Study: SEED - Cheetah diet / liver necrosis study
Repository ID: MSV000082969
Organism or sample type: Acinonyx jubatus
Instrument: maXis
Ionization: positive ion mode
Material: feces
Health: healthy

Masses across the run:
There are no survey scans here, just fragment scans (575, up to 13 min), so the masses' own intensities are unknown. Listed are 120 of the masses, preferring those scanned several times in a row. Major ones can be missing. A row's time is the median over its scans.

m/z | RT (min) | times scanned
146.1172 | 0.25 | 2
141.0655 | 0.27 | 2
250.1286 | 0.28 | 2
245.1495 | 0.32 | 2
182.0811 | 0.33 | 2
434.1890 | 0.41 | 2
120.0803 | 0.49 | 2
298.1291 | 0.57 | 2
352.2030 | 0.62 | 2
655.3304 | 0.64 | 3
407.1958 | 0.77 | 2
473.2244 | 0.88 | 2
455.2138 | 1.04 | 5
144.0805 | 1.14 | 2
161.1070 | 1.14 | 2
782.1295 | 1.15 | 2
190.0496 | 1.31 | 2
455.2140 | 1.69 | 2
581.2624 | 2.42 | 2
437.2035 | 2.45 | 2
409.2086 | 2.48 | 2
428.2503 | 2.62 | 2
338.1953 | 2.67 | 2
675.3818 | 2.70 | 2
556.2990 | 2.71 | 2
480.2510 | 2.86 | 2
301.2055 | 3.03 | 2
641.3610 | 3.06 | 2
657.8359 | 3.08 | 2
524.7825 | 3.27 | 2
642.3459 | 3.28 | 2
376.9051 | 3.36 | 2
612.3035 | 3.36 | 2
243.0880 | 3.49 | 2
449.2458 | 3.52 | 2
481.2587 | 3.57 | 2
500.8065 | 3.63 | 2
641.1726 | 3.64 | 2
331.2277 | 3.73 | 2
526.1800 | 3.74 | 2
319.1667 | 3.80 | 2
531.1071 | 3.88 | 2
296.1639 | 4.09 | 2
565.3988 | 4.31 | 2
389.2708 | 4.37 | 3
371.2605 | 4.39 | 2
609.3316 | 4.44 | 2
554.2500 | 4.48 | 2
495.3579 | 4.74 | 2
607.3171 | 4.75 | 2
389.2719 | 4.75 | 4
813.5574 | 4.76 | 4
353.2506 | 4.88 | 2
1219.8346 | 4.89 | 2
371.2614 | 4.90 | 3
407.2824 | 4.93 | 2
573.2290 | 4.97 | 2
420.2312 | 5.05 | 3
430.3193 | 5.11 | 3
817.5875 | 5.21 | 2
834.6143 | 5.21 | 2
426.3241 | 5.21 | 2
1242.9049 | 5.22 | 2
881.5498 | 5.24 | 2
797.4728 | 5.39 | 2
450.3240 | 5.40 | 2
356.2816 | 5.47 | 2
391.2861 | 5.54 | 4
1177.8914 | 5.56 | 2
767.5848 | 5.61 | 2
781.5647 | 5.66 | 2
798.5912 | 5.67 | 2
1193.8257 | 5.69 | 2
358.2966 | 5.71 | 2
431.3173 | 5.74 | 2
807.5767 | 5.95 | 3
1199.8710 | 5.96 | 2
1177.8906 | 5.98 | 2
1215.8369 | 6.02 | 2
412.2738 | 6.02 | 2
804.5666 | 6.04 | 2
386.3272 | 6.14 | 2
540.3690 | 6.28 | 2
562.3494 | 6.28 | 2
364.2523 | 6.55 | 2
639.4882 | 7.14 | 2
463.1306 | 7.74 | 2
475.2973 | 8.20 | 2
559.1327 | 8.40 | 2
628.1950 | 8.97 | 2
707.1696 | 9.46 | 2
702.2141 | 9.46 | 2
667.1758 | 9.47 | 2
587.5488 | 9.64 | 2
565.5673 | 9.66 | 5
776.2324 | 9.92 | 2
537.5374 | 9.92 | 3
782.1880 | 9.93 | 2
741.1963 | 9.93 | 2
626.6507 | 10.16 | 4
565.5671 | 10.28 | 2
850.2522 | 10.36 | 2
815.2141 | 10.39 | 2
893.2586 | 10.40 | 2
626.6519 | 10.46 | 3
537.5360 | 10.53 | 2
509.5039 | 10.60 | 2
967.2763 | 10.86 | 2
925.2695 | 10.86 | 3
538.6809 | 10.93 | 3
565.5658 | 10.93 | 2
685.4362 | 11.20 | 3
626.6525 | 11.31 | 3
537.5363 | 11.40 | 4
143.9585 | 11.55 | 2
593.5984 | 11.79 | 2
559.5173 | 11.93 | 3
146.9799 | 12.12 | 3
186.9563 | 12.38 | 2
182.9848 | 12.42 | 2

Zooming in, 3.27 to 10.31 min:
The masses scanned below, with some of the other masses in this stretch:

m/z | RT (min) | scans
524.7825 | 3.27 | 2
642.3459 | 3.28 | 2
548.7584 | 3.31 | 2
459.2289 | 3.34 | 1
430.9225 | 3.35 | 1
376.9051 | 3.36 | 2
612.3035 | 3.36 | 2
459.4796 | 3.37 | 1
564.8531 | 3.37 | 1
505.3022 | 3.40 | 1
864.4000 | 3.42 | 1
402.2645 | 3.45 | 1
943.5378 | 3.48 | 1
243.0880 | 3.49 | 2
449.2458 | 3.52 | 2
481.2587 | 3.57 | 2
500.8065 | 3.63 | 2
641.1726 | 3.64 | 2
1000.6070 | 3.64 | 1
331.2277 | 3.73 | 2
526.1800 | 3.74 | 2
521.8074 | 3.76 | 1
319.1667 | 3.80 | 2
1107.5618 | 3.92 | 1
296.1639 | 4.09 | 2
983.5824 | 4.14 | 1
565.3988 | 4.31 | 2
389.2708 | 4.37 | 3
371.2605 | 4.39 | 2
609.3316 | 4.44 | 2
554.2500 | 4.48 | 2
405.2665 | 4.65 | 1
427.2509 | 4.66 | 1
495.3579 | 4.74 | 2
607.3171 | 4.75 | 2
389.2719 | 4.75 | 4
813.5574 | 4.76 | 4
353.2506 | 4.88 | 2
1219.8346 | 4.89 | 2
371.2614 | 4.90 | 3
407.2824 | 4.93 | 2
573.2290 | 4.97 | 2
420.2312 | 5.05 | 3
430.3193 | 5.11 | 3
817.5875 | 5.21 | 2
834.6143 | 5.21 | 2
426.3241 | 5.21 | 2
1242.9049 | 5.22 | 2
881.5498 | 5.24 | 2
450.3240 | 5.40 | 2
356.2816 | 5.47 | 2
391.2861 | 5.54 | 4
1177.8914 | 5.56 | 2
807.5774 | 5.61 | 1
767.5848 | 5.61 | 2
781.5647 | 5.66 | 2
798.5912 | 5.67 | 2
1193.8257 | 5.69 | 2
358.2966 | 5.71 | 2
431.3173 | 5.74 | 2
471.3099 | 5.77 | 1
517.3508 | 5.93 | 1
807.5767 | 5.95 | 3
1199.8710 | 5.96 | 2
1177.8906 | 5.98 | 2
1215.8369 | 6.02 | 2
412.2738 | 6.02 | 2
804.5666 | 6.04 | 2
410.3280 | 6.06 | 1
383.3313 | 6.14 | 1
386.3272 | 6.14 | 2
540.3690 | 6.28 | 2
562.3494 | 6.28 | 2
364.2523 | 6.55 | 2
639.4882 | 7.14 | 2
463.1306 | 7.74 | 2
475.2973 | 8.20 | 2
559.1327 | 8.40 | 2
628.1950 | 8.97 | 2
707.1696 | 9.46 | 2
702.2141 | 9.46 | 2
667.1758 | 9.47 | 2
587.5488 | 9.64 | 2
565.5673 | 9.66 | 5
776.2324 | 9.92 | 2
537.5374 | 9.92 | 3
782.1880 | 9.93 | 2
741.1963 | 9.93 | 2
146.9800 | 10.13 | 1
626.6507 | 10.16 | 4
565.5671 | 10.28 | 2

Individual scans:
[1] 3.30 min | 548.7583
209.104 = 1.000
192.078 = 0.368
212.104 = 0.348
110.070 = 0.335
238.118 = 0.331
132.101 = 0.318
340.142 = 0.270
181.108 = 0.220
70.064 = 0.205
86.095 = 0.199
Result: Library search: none. No confident formula. Low-mass fragments fit 86.095 C5H12N+, 70.064 C4H8N+. Possible markers: 86.095 (leucine or isoleucine immonium), 70.064 (proline immonium).

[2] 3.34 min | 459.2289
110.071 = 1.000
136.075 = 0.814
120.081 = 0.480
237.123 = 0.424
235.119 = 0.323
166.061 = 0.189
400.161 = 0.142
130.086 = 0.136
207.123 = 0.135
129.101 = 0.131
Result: Ion formula probably C23H31N4O6+. Another ion of the same compound would help confirm this.
Peak formulas, by exact mass: 237.123 = C12H17N2O3+; 166.061 = C7H8N3O2+; 136.075 = C8H10NO+; 130.086 = C6H12NO2+; 129.101 = C6H13N2O+; 120.081 = C8H10N+; 110.071 = C5H8N3+

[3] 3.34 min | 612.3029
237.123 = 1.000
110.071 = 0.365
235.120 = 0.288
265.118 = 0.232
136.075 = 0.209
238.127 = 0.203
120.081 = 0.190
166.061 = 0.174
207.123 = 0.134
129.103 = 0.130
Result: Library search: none. No confident formula.

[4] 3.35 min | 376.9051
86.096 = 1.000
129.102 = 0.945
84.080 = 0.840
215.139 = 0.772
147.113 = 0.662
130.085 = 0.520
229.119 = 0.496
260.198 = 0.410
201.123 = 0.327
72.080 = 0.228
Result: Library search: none. No confident formula. Low-mass fragments fit 86.096 C5H12N+, 84.080 C5H10N+, 72.080 C4H10N+. Possible markers: 86.096 (leucine or isoleucine immonium), 84.080 (lysine or pipecolate immonium).

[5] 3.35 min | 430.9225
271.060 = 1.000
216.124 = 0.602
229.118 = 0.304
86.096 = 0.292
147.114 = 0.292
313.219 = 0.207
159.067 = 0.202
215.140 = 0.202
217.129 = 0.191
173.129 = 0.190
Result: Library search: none. No confident formula. Low-mass fragments fit 86.096 C5H12N+. Possible markers: 86.096 (leucine or isoleucine immonium).

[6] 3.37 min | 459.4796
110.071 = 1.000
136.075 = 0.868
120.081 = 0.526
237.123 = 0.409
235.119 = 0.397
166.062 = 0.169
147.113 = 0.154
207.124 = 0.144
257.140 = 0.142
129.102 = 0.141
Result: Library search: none. No confident formula.

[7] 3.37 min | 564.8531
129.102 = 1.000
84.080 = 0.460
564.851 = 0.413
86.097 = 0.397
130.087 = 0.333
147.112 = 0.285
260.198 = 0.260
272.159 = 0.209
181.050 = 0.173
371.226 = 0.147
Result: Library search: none. No confident formula. Low-mass fragments fit 86.097 C5H12N+, 84.080 C5H10N+. Possible markers: 86.097 (leucine or isoleucine immonium), 84.080 (lysine or pipecolate immonium).

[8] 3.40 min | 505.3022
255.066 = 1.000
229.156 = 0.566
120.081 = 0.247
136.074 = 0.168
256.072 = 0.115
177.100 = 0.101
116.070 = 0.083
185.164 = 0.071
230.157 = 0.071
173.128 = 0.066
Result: Tentatively CCC(C)C(NC(=O)C1CCCN1C(=O)C(NC(=O)C(N)Cc1ccc(O)cc1)C(C)CC)C(=O)O or a related isomer (C26H40N4O6, [M+H]+). This scan alone may not settle the call.
Peak formulas, by exact mass: 229.156 = C11H21N2O3+; 185.164 = C10H21N2O+; 177.100 = C5H13N4O3+; 173.128 = C8H17N2O2+; 120.081 = C8H10N+; 116.070 = C5H10NO2+
Chance of each structure for C26H40N4O6 [M+H]+: CCC(C)C(NC(=O)C1CCCN1C(=O)C(NC(=O)C(N)Cc1ccc(O)cc1)C(C)CC)C(=O)O: 0.31; CCC(C)C(NC(=O)C1CCCN1C(=O)C(CC(C)C)NC(=O)C(N)Cc1ccc(O)cc1)C(=O)O (in silico): 0.03; something else: 0.66

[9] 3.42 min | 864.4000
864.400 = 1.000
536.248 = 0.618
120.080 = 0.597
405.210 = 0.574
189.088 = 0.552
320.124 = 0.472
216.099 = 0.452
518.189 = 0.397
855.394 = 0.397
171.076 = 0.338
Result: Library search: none. No confident formula.

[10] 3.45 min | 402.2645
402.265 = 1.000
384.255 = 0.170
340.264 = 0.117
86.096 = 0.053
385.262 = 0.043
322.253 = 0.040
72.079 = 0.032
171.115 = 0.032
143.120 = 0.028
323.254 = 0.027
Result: Ion formula probably C24H36NO4+.
Peak formulas, by exact mass: 402.265 = precursor; 384.255 = C24H34NO3+; 340.264 = C23H34NO+; 322.253 = C23H32N+; 86.096 = C5H12N+; 72.079 = C4H10N+
Chance of each structure for C24H35NO4 [M+H]+: Aspochalasin J, CC1=CC2C=C(C)C(C)C3C(CC(C)C)NC(=O)C23OC(=O)C=CC(O)CCC1: 0.27; Amiaspochalasin B, CC1=CC2C3C(C)=CCCC(O)CC3C(=O)OC23C(=O)NC(CC(C)C)C3C1C: 0.11; CC1=CC2C=C(C)C(C)C3C(CC(C)C)NC(=O)C23OC(=O)C=CCC(O)CC1: 0.09; Amiaspochalasin A, CC1=CC2C=CCC(C)C(O)C=CCC(=O)OC23C(=O)NC(CC(C)C)C3C1C: 0.07; Aspochalasin D, CC1=CC2C=C(C)C(C)C3C(CC(C)C)N=C(O)C23C(=O)C=CC(O)C(O)CC1: 0.06; something else: 0.40

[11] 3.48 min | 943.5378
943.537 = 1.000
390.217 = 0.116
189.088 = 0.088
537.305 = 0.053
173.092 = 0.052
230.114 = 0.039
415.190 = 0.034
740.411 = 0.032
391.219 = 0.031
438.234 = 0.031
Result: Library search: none. No confident formula.

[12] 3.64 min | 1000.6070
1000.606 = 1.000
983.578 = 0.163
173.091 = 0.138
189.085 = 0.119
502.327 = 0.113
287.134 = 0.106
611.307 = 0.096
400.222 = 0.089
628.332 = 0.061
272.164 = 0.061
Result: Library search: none. No confident formula. Mass differences fit NH3 to 983.578.

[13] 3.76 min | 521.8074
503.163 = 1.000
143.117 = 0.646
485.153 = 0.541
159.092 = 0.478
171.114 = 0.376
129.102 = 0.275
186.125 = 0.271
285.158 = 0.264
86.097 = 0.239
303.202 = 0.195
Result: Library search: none. No confident formula. Low-mass fragments fit 86.097 C5H12N+. Possible markers: 86.097 (leucine or isoleucine immonium).

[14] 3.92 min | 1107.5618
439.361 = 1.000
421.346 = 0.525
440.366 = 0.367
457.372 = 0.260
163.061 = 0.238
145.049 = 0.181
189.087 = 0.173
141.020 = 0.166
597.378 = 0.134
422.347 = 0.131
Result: Tentatively Soyasaponin A2, CC1(C)CC2C3=CCC4C5(C)CCC(OC6OC(C(=O)O)C(O)C(O)C6OC6OC(CO)C(O)C(O)C6O)C(C)(CO)C5CCC4(C)C3(C)CCC2(C)C(OC2OCC(O)C(OC3OC(CO)C(O)C(O)C3O)C2O)C1O or a related isomer (C53H86O24, [M+H]+).
Peak formulas, by exact mass: 457.372 = C30H49O3+; 439.361 = C30H47O2+; 421.346 = C30H45O+; 163.061 = C6H11O5+; 145.049 = C6H9O4+; 141.020 = C6H5O4+

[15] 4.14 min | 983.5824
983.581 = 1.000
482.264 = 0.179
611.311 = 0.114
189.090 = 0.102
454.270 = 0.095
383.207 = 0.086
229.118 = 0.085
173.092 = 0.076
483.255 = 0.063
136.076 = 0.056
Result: Ion formula probably C48H80N8NaO12+. Another ion of the same compound would help confirm this.
Peak formulas, by exact mass: 983.581 = precursor; 136.076 = C8H10NO+

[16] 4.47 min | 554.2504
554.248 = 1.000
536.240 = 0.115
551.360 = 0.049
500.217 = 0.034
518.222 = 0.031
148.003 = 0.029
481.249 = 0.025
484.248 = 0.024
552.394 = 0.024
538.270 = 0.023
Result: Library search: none. No confident formula. Mass differences fit H2O to 536.240, 3 H2O to 500.217.

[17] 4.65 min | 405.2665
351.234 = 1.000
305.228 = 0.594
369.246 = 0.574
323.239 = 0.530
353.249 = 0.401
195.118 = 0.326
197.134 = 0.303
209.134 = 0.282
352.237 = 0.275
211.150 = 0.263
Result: Level 3: C24H36O5 | [M+H]+ | 3a-7,12-diketo-cholanic-acid or isomer | CC(CCC(=O)O)C1CCC2C3C(=O)CC4CC(O)CCC4(C)C3CC(=O)C12C. Compound class: Steroids and steroid derivatives.
Peak formulas, by exact mass: 369.246 = C24H33O3+; 351.234 = C24H31O2+; 323.239 = C23H31O+; 305.228 = C23H29+; 211.150 = C16H19+; 209.134 = C16H17+; 197.134 = C15H17+; 195.118 = C15H15+

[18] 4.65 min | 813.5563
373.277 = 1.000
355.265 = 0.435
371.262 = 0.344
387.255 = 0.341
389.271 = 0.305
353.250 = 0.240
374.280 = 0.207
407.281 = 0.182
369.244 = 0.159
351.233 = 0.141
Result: Ion formula probably C48H77O10+.
Peak formulas, by exact mass: 407.281 = C24H39O5+; 389.271 = C24H37O4+; 387.255 = C24H35O4+; 373.277 = C24H37O3+; 371.262 = C24H35O3+; 369.244 = C24H33O3+; 355.265 = C24H35O2+; 351.233 = C24H31O2+

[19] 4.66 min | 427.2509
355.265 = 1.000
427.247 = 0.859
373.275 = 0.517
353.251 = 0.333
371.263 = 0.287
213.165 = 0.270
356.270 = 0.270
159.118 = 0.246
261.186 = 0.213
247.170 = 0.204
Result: Appears at about the same time as scan 17, and together they fit one molecule, C24H36O5, as [M+H]+ there and [M+Na]+ here. Likely 3a-7,12-diketo-cholanic-acid, CC(CCC(=O)O)C1CCC2C3C(=O)CC4CC(O)CCC4(C)C3CC(=O)C12C or a close isomer (C24H36O5, [M+Na]+). Likely class: Steroids and steroid derivatives. Another ion of the same compound would help confirm this.
Peak formulas, by exact mass: 427.247 = precursor; 353.251 = C24H33O2+; 261.186 = C17H25O2+; 247.170 = C16H23O2+; 213.165 = C16H21+; 159.118 = C12H15+

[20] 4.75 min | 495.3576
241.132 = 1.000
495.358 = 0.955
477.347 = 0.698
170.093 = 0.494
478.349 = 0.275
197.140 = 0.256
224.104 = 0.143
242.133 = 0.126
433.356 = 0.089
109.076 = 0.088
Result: Likely formula C26H46N4O5 ([M+H]+, ion C26H47N4O5+).
Peak formulas, by exact mass: 495.358 = precursor; 477.347 = C26H45N4O4+; 433.356 = C25H45N4O2+; 224.104 = C10H14N3O3+; 197.140 = C9H17N4O+; 170.093 = C7H12N3O2+; 109.076 = C6H9N2+
Chance of each structure for C26H46N4O5 [M+H]+: CCCCCCCCCCCCCC(O)CC(=O)NCCC(=O)NC(Cc1cncn1C)C(=O)O (in silico): 0.06; Cn1cncc1CC(NC(=O)CCNC(=O)CCCCCCCCCCCCCCCO)C(=O)O (in silico): 0.04; something else: 0.90

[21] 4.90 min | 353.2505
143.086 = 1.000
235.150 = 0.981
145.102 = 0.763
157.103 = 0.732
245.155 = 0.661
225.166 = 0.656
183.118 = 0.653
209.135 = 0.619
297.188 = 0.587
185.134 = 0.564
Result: The ion is C24H33O2+. Likely class: Steroids and steroid derivatives. May be an in-source fragment.
Peak formulas, by exact mass: 297.188 = C20H25O2+; 245.155 = C16H21O2+; 235.150 = C18H19+; 225.166 = C17H21+; 209.135 = C16H17+; 185.134 = C14H17+; 183.118 = C14H15+; 157.103 = C12H13+; 145.102 = C11H13+; 143.086 = C11H11+

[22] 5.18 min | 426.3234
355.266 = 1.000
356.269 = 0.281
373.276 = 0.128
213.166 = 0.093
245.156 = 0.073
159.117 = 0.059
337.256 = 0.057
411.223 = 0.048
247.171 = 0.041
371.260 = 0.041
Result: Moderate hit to cholic acid, CC(CCC(=O)O)C1CCC2C3C(O)CC4CC(O)CCC4(C)C3CC(O)C12C; C24H40O5 as [M+NH4]+. The formula is firmer than the structure. Class: Steroids and steroid derivatives.
Peak formulas, by exact mass: 373.276 = C24H37O3+; 355.266 = C24H35O2+; 337.256 = C24H33O+; 213.166 = C16H21+; 159.117 = C12H15+

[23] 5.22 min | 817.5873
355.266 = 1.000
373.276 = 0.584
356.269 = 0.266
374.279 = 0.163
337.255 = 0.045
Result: Elutes with scan 22, and together they fit one molecule, C24H40O5, as [M+NH4]+ there and [2M+H]+ here. So this ion is probably C48H81O10+.
Peak formulas, by exact mass: 373.276 = C24H37O3+; 355.266 = C24H35O2+

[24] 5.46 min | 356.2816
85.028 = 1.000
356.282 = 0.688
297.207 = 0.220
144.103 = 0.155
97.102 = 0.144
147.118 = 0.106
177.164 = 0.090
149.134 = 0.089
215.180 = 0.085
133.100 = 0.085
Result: Lipid: CAR 13:1 (C20H37NO4, [M+H]+).
Peak formulas, by exact mass: 356.282 = precursor; 297.207 = C17H29O4+; 177.164 = C13H21+; 149.134 = C11H17+; 147.118 = C11H15+; 144.103 = C7H14NO2+; 133.100 = C10H13+; 97.102 = C7H13+; 85.028 = C4H5O2+

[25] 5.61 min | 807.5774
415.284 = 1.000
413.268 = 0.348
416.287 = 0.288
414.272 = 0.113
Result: The ion is C48H80NaO8+. Likely class: Steroids and steroid derivatives.

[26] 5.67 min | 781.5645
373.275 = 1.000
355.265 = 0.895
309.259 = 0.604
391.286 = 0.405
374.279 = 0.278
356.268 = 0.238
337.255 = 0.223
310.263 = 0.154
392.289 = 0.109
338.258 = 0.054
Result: The ion is C48H77O8+. Likely class: Steroids and steroid derivatives.
Peak formulas, by exact mass: 391.286 = C24H39O4+; 373.275 = C24H37O3+; 355.265 = C24H35O2+; 337.255 = C24H33O+; 309.259 = C23H33+

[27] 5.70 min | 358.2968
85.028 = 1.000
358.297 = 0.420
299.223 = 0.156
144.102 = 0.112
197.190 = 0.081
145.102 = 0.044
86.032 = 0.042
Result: Lipid: CAR 13:0 (C20H39NO4, [M+H]+).
Peak formulas, by exact mass: 358.297 = precursor; 299.223 = C17H31O4+; 197.190 = C13H25O+; 145.102 = C11H13+; 144.102 = C7H14NO2+; 85.028 = C4H5O2+

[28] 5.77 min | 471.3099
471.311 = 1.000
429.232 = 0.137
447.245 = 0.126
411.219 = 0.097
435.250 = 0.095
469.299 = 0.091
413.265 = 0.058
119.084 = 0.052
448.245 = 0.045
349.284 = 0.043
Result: The ion is C27H44NaO5+. Another ion of the same compound would help confirm this.

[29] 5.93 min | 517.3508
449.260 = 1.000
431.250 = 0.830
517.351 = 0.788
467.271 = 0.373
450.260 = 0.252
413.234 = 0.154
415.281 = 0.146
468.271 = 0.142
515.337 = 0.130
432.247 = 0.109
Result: Ion formula probably C29H50NaO6+. Some main peaks are unassigned, so the spectrum may be mixed.

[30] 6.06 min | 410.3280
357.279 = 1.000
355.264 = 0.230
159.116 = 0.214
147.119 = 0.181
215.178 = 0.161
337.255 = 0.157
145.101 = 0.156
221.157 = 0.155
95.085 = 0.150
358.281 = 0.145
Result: Likely formula C24H40O4 ([M+NH4]+, ion C24H44NO4+). Likely class: Steroids and steroid derivatives.
Peak formulas, by exact mass: 357.279 = C24H37O2+; 215.178 = C16H23+; 159.116 = C12H15+; 147.119 = C11H15+; 145.101 = C11H13+; 95.085 = C7H11+
Chance of each structure for C24H40O4 [M+NH4]+: Hyodeoxycholic acid, CC(CCC(=O)O)C1CCC2C3CC(O)C4CC(O)CCC4(C)C3CCC12C: 0.11; Deoxycholic acid, CC(CCC(=O)O)C1CCC2C3CCC4CC(O)CCC4(C)C3CC(O)C12C: 0.06; Avideoxycholic acid, CC(CCC(=O)O)C1C(O)CC2C3CCC4CC(O)CCC4(C)C3CCC21C: 0.05; something else: 0.78

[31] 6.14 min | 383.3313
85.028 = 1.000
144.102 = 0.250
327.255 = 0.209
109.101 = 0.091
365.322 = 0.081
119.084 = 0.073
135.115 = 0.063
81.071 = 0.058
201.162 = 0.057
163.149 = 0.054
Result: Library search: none. Ranked ion formulas (unconfirmed): C22H43N2O3+ 0.64. Top candidate: [M+H]+ of C22H42N2O3. If C22H43N2O3+: assigned ions: 163.149 C12H19+, 144.102 C7H14NO2+, 135.115 C5H15N2O2+, 119.084 C9H11+, 109.101 C8H13+, 85.028 C4H5O2+, 81.071 C6H9+.

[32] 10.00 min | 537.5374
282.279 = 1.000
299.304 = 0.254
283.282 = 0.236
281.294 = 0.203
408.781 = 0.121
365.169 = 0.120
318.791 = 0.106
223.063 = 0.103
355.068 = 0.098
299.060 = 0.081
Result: Tentatively N-[2-(hexadecanoylamino)ethyl]hexadecanamide, CCCCCCCCCCCCCCCC(=O)NCCNC(=O)CCCCCCCCCCCCCCC or a related isomer (C34H68N2O2, [M+H]+). Likely class: Fatty Acyls.
Peak formulas, by exact mass: 299.304 = C18H39N2O+; 282.279 = C18H36NO+; 281.294 = C18H37N2+

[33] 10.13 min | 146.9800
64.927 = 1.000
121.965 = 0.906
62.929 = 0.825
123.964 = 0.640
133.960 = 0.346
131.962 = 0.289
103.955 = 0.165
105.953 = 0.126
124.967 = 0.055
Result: Likely inorganic or metal-containing ion.

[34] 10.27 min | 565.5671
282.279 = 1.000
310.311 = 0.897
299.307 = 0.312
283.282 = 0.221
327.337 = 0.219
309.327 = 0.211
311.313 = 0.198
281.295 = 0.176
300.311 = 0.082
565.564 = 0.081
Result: Likely N-[2-(hexadecanoylamino)ethyl]octadecanamide, CCCCCCCCCCCCCCCCCC(=O)NCCNC(=O)CCCCCCCCCCCCCCC or a close isomer (C36H72N2O2, [M+H]+). Likely class: Fatty Acyls.
Peak formulas, by exact mass: 565.564 = precursor; 327.337 = C20H43N2O+; 310.311 = C20H40NO+; 309.327 = C20H41N2+; 299.307 = C18H39N2O+; 282.279 = C18H36NO+; 281.295 = C18H37N2+

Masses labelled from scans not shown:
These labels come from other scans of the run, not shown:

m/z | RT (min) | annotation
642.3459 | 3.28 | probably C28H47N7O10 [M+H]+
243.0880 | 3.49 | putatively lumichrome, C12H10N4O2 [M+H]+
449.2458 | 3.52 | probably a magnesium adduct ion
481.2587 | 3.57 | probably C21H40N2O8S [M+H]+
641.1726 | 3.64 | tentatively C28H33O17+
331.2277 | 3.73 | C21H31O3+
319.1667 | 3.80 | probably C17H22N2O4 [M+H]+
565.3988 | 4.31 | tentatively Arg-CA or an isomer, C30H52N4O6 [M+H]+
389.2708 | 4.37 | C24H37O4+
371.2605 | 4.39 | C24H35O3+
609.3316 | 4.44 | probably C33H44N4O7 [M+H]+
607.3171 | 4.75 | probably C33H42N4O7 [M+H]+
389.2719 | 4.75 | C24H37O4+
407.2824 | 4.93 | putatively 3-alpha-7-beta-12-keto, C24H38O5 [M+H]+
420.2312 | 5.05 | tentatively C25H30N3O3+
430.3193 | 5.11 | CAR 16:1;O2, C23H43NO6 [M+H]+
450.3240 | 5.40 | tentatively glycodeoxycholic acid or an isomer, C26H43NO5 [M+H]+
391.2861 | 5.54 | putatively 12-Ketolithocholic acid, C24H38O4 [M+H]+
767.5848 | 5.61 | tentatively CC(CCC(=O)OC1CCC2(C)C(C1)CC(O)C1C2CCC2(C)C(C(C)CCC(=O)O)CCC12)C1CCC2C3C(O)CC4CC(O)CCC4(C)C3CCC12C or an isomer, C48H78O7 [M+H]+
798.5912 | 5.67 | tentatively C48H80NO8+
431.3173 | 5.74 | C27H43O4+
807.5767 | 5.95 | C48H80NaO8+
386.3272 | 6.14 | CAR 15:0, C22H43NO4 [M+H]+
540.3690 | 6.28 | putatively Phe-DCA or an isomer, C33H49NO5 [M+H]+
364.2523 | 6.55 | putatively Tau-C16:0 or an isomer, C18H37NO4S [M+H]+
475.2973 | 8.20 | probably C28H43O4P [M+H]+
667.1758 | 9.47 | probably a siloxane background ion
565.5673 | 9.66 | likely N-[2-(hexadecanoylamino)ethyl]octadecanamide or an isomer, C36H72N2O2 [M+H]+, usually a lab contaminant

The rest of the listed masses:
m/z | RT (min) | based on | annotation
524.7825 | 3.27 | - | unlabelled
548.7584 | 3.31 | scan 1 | unlabelled
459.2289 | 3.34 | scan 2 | tentatively C23H31N4O6+
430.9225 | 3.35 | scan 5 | unlabelled
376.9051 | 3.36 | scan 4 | unlabelled
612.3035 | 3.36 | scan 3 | unlabelled
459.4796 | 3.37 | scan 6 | unlabelled
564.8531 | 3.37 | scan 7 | unlabelled
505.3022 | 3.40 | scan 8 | tentatively CCC(C)C(NC(=O)C1CCCN1C(=O)C(NC(=O)C(N)Cc1ccc(O)cc1)C(C)CC)C(=O)O or an isomer, C26H40N4O6 [M+H]+
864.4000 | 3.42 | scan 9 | unlabelled
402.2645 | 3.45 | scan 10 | tentatively C24H36NO4+
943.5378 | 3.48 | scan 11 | unlabelled
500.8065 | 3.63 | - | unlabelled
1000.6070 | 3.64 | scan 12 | unlabelled
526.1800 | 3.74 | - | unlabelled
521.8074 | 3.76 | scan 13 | unlabelled
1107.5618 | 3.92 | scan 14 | tentatively Soyasaponin A2 or an isomer, C53H86O24 [M+H]+
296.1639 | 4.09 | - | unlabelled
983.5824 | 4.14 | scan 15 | tentatively C48H80N8NaO12+
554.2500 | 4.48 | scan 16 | unlabelled
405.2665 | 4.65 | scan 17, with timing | probably [M+H]+ of the molecule that gives 427.2509 (likely 3a-7,12-diketo-cholanic-acid or an isomer)
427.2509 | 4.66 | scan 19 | likely 3a-7,12-diketo-cholanic-acid or an isomer, C24H36O5 [M+Na]+
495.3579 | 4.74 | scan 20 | probably C26H46N4O5 [M+H]+
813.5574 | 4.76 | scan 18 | tentatively C48H77O10+
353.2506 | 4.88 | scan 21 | C24H33O2+
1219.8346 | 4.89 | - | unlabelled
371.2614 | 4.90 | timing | probably [M+H-2H2O]+ of the molecule that gives 407.2824 (putatively 3-alpha-7-beta-12-keto)
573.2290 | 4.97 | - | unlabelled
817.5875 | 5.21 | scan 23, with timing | probably [2M+H]+ of the molecule that gives 426.3241 (tentatively cholic acid or an isomer)
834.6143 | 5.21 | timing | probably [2M+NH4]+ of the molecule that gives 426.3241 (tentatively cholic acid or an isomer)
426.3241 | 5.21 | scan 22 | tentatively cholic acid or an isomer, C24H40O5 [M+NH4]+
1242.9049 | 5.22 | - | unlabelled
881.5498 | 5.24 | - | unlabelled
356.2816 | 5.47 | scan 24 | CAR 13:1, C20H37NO4 [M+H]+
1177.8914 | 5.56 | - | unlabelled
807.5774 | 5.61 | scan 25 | C48H80NaO8+
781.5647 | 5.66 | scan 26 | C48H77O8+
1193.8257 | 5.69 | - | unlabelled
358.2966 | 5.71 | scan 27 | CAR 13:0, C20H39NO4 [M+H]+
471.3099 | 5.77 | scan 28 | probably C27H44NaO5+
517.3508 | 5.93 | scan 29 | tentatively C29H50NaO6+ (the spectrum may be mixed)
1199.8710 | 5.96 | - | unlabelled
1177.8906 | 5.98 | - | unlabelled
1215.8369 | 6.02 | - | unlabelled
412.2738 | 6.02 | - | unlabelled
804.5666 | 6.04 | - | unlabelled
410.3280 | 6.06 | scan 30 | probably C24H40O4 [M+NH4]+
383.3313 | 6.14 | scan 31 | unlabelled
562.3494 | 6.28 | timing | probably [M+Na]+ of the molecule that gives 540.3690 (putatively Phe-DCA or an isomer)
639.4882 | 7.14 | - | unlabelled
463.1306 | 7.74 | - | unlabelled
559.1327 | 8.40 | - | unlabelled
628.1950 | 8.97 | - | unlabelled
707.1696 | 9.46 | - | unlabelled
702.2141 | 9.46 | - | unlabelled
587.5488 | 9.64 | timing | probably [M+Na]+ of the molecule that gives 565.5673 (likely N-[2-(hexadecanoylamino)ethyl]octadecanamide or an isomer), usually a lab contaminant
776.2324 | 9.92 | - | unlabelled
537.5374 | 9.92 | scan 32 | tentatively N-[2-(hexadecanoylamino)ethyl]hexadecanamide or an isomer, C34H68N2O2 [M+H]+, usually a lab contaminant
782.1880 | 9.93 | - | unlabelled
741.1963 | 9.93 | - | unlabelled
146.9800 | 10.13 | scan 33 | probably an inorganic or metal-containing ion
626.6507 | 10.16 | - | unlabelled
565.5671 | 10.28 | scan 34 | likely N-[2-(hexadecanoylamino)ethyl]octadecanamide or an isomer, C36H72N2O2 [M+H]+, usually a lab contaminant

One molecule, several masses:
- At 4.66 min, 2 masses probably come from one molecule, likely 3a-7,12-diketo-cholanic-acid or an isomer (C24H36O5): 427.2509 [M+Na]+ and 405.2665 [M+H]+.
- At 4.93 min, 2 masses probably come from one molecule, putatively 3-alpha-7-beta-12-keto (C24H38O5): 407.2824 [M+H]+ and 371.2614 [M+H-2H2O]+.
- At 5.21 min, 3 masses probably come from one molecule, tentatively cholic acid or an isomer (C24H40O5): 426.3241 [M+NH4]+, 817.5875 [2M+H]+ and 834.6143 [2M+NH4]+.
- At 6.28 min, 2 masses probably come from one molecule, putatively Phe-DCA or an isomer (C33H49NO5): 540.3690 [M+H]+ and 562.3494 [M+Na]+.
- At 9.66 min, 2 masses probably come from one molecule, likely N-[2-(hexadecanoylamino)ethyl]octadecanamide or an isomer (C36H72N2O2), usually a lab contaminant: 565.5673 [M+H]+ and 587.5488 [M+Na]+.